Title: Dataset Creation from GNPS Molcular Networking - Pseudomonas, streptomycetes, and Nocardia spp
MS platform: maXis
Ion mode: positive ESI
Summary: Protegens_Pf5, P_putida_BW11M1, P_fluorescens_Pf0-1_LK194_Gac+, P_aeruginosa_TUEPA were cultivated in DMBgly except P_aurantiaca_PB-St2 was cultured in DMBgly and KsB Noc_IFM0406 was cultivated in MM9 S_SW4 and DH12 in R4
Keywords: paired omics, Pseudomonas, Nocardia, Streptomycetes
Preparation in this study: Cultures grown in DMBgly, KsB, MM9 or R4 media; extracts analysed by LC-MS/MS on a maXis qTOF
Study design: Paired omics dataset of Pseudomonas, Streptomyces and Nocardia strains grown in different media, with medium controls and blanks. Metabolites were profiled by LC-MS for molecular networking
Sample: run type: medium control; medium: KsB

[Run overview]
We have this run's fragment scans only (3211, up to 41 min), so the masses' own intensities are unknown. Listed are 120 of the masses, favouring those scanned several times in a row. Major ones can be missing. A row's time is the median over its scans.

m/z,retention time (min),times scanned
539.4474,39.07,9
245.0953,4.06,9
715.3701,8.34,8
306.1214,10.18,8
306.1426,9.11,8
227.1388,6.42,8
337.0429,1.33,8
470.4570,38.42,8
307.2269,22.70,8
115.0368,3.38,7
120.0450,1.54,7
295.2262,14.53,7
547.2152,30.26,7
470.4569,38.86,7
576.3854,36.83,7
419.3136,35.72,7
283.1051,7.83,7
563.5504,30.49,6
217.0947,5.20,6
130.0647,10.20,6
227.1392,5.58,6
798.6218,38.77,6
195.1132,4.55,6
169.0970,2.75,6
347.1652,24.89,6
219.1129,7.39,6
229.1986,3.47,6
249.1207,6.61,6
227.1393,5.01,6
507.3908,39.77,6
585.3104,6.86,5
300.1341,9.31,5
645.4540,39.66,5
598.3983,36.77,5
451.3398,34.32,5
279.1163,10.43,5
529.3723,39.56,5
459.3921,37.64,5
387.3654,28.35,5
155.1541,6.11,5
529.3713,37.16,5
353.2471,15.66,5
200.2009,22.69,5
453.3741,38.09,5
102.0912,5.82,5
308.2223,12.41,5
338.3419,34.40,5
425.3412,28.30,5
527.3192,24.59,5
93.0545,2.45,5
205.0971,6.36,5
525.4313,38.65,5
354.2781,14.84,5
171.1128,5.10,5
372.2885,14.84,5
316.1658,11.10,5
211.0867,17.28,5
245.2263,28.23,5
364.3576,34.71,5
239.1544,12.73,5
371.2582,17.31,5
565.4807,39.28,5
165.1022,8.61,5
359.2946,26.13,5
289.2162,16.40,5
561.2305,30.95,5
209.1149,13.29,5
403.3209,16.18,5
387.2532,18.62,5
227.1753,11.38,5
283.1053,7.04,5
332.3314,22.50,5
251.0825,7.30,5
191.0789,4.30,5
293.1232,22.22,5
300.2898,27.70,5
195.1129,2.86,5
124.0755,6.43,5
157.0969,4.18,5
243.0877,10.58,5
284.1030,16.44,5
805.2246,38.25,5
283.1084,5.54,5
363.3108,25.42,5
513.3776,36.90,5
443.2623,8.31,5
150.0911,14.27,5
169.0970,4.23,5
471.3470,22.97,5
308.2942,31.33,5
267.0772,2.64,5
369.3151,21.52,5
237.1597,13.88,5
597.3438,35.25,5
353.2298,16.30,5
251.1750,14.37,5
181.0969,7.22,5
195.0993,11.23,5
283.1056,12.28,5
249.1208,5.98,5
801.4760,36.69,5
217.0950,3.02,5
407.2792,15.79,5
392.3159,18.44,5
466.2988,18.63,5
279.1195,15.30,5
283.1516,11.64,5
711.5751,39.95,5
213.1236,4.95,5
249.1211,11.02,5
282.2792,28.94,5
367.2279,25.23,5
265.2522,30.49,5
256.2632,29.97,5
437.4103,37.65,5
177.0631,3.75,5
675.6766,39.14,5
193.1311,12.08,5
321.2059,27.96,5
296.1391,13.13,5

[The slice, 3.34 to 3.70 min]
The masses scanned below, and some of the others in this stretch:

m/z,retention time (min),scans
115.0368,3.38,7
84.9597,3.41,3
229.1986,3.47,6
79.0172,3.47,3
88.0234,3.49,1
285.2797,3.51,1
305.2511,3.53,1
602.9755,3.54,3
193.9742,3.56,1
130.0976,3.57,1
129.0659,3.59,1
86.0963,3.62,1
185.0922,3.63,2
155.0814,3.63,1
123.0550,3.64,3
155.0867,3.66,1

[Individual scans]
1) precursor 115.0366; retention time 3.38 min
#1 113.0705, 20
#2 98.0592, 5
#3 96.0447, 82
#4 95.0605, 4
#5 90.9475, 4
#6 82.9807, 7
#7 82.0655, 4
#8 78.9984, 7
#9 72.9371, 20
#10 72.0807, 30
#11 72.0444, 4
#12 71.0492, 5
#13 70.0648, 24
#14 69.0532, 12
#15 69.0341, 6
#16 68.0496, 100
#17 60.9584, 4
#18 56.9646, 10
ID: No formula scored well. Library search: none.

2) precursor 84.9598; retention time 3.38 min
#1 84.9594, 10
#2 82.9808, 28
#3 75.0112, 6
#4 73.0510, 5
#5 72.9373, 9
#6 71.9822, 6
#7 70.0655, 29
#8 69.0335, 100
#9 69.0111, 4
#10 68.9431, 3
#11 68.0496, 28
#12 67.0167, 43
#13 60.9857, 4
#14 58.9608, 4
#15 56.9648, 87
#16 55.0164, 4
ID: Likely inorganic or metal-containing ion. Confidence 0.80.

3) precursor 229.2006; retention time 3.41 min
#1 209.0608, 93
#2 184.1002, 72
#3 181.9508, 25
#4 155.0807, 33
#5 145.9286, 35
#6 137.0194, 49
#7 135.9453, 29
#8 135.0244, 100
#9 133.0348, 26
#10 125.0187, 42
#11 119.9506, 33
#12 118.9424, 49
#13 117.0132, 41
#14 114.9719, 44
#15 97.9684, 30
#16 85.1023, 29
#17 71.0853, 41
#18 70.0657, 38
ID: No formula scored well. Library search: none.

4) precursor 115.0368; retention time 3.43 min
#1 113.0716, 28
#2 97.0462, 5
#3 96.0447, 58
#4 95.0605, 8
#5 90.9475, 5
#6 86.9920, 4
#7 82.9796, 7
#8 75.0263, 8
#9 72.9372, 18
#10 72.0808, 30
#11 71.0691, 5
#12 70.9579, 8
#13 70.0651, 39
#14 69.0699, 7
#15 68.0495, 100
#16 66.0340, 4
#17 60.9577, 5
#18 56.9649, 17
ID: No formula scored well. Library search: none.

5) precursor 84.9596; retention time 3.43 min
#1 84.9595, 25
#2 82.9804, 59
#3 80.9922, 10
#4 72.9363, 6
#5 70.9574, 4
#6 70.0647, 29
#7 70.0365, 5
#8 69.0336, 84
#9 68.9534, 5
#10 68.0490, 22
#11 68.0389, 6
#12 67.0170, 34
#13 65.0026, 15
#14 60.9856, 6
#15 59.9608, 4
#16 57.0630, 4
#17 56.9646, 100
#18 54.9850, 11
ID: Likely inorganic or metal-containing ion. Confidence 0.80.

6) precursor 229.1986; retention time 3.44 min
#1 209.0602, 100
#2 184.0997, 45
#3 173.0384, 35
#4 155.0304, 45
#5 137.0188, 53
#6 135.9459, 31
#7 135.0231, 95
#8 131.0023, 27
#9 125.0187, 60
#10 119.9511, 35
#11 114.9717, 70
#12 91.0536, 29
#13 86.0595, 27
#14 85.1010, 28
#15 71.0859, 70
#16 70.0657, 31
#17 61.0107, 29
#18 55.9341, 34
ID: By mass alone: 85.1010 C6H13+, 71.0859 C5H11+. No formula scored well. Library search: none.

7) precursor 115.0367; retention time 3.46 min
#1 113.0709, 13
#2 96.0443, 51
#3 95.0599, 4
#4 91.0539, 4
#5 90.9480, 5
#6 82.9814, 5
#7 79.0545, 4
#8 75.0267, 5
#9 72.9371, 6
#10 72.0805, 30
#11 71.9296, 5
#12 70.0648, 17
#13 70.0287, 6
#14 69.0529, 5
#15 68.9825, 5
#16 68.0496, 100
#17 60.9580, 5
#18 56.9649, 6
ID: By mass alone: 70.0287 C3H4NO+. No formula scored well. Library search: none.

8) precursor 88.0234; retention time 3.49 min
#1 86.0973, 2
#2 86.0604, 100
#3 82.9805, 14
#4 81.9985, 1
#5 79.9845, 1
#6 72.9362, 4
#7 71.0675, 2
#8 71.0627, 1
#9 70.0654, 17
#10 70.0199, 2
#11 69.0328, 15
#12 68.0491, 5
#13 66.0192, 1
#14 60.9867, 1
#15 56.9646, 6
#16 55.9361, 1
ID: No formula scored well. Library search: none.

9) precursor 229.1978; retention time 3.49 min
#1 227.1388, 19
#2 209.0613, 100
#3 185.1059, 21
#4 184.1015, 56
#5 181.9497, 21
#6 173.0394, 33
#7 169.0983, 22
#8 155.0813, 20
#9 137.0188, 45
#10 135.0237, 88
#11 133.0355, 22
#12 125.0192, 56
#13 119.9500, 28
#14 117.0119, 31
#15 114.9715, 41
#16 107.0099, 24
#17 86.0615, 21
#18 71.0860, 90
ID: By mass alone: 71.0860 C5H11+. No formula scored well. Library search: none.

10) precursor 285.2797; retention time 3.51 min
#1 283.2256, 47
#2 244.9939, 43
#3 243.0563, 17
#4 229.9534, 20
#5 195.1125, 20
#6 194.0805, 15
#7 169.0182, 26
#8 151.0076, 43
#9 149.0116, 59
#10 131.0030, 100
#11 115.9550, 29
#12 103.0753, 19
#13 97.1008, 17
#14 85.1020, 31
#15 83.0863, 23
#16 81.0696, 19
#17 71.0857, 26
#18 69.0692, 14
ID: By mass alone: 97.1008 C7H13+, 85.1020 C6H13+, 83.0863 C6H11+, 81.0696 C6H9+, 71.0857 C5H11+. No formula scored well. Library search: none.

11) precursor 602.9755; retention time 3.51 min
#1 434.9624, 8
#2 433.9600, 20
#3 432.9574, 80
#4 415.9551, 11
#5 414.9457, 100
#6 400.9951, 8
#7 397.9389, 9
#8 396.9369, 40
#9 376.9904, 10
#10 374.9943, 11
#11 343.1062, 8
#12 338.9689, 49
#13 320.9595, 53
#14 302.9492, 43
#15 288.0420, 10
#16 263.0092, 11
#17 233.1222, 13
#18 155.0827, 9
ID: Likely inorganic or metal-containing ion. Confidence 0.65.

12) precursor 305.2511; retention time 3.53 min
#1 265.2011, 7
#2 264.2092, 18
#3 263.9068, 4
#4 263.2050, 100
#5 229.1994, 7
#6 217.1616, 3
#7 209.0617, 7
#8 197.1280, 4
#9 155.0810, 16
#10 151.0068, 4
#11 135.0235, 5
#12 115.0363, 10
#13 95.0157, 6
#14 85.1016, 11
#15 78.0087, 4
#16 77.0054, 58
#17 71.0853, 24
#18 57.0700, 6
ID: Best ion formula, uncertain: C17H37O2S+. Confidence 0.73.
Annotated peaks: 57.0700 C4H9+ | 71.0853 C5H11+ | 77.0054 C2H5OS+ | 85.1016 C6H13+ | 95.0157 C2H7O2S+ | 229.1994 C14H29S+ loss of C3H8O2 | 263.2050 C14H31O2S+ loss of C3H6
Candidates for C17H36O2S [M+H]+, with the chance of each: CCCCCCCCCCCCS(=O)CCOC(C)C (in silico): 16% | none of these: 84%

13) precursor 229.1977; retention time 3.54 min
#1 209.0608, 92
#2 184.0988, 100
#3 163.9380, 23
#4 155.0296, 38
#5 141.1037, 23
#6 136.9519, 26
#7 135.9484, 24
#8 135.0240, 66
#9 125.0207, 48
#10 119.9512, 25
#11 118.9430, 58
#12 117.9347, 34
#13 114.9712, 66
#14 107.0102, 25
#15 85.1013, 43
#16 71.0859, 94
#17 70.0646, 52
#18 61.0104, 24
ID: By mass alone: 85.1013 C6H13+, 71.0859 C5H11+. No formula scored well. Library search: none.

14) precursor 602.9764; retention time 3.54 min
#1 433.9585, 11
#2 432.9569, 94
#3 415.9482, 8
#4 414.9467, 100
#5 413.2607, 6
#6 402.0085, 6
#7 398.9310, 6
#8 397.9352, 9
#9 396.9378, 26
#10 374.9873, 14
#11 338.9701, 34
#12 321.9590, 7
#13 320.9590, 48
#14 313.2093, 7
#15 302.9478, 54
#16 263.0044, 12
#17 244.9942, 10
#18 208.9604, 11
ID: Likely inorganic or metal-containing ion. Confidence 0.65.

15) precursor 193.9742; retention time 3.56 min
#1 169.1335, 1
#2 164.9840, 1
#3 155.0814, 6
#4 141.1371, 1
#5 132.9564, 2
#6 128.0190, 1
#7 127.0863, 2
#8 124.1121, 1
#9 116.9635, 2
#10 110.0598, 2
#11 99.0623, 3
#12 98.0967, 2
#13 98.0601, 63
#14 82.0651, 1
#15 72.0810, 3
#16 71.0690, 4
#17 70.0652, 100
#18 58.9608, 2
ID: No formula scored well. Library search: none.

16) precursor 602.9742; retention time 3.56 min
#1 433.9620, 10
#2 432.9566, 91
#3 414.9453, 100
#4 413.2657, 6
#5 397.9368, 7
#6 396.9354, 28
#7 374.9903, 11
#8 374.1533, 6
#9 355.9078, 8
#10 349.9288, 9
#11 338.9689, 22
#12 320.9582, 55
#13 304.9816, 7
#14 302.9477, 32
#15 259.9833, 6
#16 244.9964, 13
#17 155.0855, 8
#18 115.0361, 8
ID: Likely inorganic or metal-containing ion. Confidence 0.65.

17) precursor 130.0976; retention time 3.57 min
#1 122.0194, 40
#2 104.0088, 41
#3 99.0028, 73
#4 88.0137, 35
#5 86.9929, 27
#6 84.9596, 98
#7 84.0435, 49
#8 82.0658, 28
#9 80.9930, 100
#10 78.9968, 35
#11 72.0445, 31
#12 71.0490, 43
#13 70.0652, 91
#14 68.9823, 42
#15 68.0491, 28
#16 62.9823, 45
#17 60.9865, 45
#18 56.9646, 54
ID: Best ion formula, uncertain: C5H12N3O+. Much of the strong signal is not assigned to this ion.

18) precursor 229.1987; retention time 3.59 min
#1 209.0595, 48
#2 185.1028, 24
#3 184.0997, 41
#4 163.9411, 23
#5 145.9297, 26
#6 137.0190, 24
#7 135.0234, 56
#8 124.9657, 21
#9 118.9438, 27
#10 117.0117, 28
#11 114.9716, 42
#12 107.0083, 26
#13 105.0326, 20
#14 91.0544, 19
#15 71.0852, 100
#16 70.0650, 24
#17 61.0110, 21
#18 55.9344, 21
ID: By mass alone: 71.0852 C5H11+. No formula scored well. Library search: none.

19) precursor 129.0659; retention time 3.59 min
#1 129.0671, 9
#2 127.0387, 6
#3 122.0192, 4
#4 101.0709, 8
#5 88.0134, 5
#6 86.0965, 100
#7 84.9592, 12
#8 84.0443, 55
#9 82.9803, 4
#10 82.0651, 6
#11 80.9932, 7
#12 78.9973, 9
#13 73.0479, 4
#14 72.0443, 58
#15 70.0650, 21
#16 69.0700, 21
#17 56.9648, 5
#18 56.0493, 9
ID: Likely formula C5H8N2O2 ([M+H]+, ion C5H9N2O2+). Confidence 0.73.
Annotated peaks: 56.0493 C3H6N+ loss of C2H3NO2 | 70.0650 C4H8N+ loss of CHNO2 | 72.0443 C3H6NO+ loss of C2H3NO | 84.0443 C4H6NO+ loss of CH3NO | 101.0709 C4H9N2O+ loss of CO | 129.0671 precursor

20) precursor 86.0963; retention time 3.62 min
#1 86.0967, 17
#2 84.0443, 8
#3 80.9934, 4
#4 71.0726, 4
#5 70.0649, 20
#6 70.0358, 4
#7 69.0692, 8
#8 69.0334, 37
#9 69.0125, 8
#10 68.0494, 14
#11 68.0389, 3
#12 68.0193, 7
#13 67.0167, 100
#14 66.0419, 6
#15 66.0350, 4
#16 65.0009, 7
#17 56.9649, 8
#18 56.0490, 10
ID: Likely formula C5H11N ([M+H]+, ion C5H12N+).

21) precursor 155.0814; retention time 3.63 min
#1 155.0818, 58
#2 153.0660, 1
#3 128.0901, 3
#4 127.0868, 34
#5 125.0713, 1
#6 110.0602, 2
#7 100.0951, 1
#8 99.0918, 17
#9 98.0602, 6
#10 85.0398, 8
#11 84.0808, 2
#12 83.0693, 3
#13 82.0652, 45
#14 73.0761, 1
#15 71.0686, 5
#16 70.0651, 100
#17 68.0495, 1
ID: Likely Cyclo-prolylglycine, O=C1NCC(=O)N2CCCC12 or a close isomer (C7H10N2O2, [M+H]+). Confidence 0.73.
Annotated peaks: 70.0651 C4H8N+ loss of C3H3NO2 | 82.0652 C5H8N+ loss of C2H3NO2 | 85.0398 C3H5N2O+ loss of C4H6O | 98.0602 C5H8NO+ loss of C2H3NO | 99.0918 C5H11N2+ loss of C2O2 | 127.0868 C6H11N2O+ loss of CO | 155.0818 precursor
Candidates for C7H10N2O2 [M+H]+, with the chance of each: Cyclo-prolylglycine, O=C1NCC(=O)N2CCCC12: 45% | none of these: 55%

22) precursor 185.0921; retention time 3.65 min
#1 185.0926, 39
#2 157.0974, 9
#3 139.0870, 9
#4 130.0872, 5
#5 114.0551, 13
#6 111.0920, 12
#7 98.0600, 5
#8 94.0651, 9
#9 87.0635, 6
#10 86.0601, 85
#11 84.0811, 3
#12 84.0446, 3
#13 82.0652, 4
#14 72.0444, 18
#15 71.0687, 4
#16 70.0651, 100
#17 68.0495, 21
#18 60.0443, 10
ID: Composition C8H13N2O3+; not identified further. Confidence 1.00.
Annotated peaks: 60.0443 C2H6NO+ | 68.0495 C4H6N+ | 70.0651 C4H8N+ | 72.0444 C3H6NO+ | 82.0652 C5H8N+ | 86.0601 C4H8NO+ loss of C4H5NO2 | 94.0651 C6H8N+ loss of C2H5NO3 | 98.0600 C5H8NO+ loss of C3H5NO2 | 111.0920 C6H11N2+ loss of C2H2O3 | 114.0551 C5H8NO2+ loss of C3H5NO | 130.0872 C6H12NO2+ loss of C2HNO | 139.0870 C7H11N2O+ loss of CH2O2 | 157.0974 C7H13N2O2+ loss of CO | 185.0926 precursor
Candidates for C8H12N2O3 [M+H]+, with the chance of each: S,R,R-cyclo(Ala, OHPro), CC1N=C(O)C2CC(O)CN2C1=O: 23% | O=C1NC(CO)C(=O)N2CCCC12: 4% | none of these: 73%

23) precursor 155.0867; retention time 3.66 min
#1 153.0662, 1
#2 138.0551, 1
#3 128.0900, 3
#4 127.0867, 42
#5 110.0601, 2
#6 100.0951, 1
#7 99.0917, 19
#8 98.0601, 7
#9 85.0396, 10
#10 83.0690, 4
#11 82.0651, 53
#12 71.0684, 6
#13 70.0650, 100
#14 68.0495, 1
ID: No formula scored well. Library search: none.

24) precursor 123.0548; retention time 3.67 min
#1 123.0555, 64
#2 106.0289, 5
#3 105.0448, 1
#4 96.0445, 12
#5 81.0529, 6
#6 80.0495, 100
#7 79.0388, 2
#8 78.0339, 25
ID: [M+H]+ of C6H6N2O: Nicotinamide, NC(=O)c1cccnc1. Confidence 0.91.
Annotated peaks: 78.0339 C5H4N+ loss of CH3NO | 80.0495 C5H6N+ loss of HNCO | 96.0445 C5H6NO+ loss of HCN | 106.0289 C6H4NO+ loss of NH3 | 123.0555 precursor
Candidates for C6H6N2O [M+H]+, with the chance of each: Nicotinamide, NC(=O)c1cccnc1: 91% | none of these: 9%

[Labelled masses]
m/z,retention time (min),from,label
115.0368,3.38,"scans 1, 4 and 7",unknown
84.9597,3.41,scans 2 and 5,probably an inorganic or metal-containing ion
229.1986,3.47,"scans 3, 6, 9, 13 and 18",unknown
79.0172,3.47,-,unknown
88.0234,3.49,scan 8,unknown
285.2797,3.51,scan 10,unknown
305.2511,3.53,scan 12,tentatively C17H37O2S+
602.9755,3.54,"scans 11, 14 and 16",probably an inorganic or metal-containing ion
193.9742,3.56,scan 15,unknown
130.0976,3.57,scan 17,tentatively C5H12N3O+ (the spectrum may be mixed)
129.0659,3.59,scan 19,probably C5H8N2O2 [M+H]+
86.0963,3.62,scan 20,probably C5H11N [M+H]+
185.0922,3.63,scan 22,C8H13N2O3+
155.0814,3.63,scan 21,"likely Cyclo-prolylglycine or an isomer, C7H10N2O2 [M+H]+"
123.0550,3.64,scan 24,"Nicotinamide, C6H6N2O [M+H]+"
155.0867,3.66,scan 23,unknown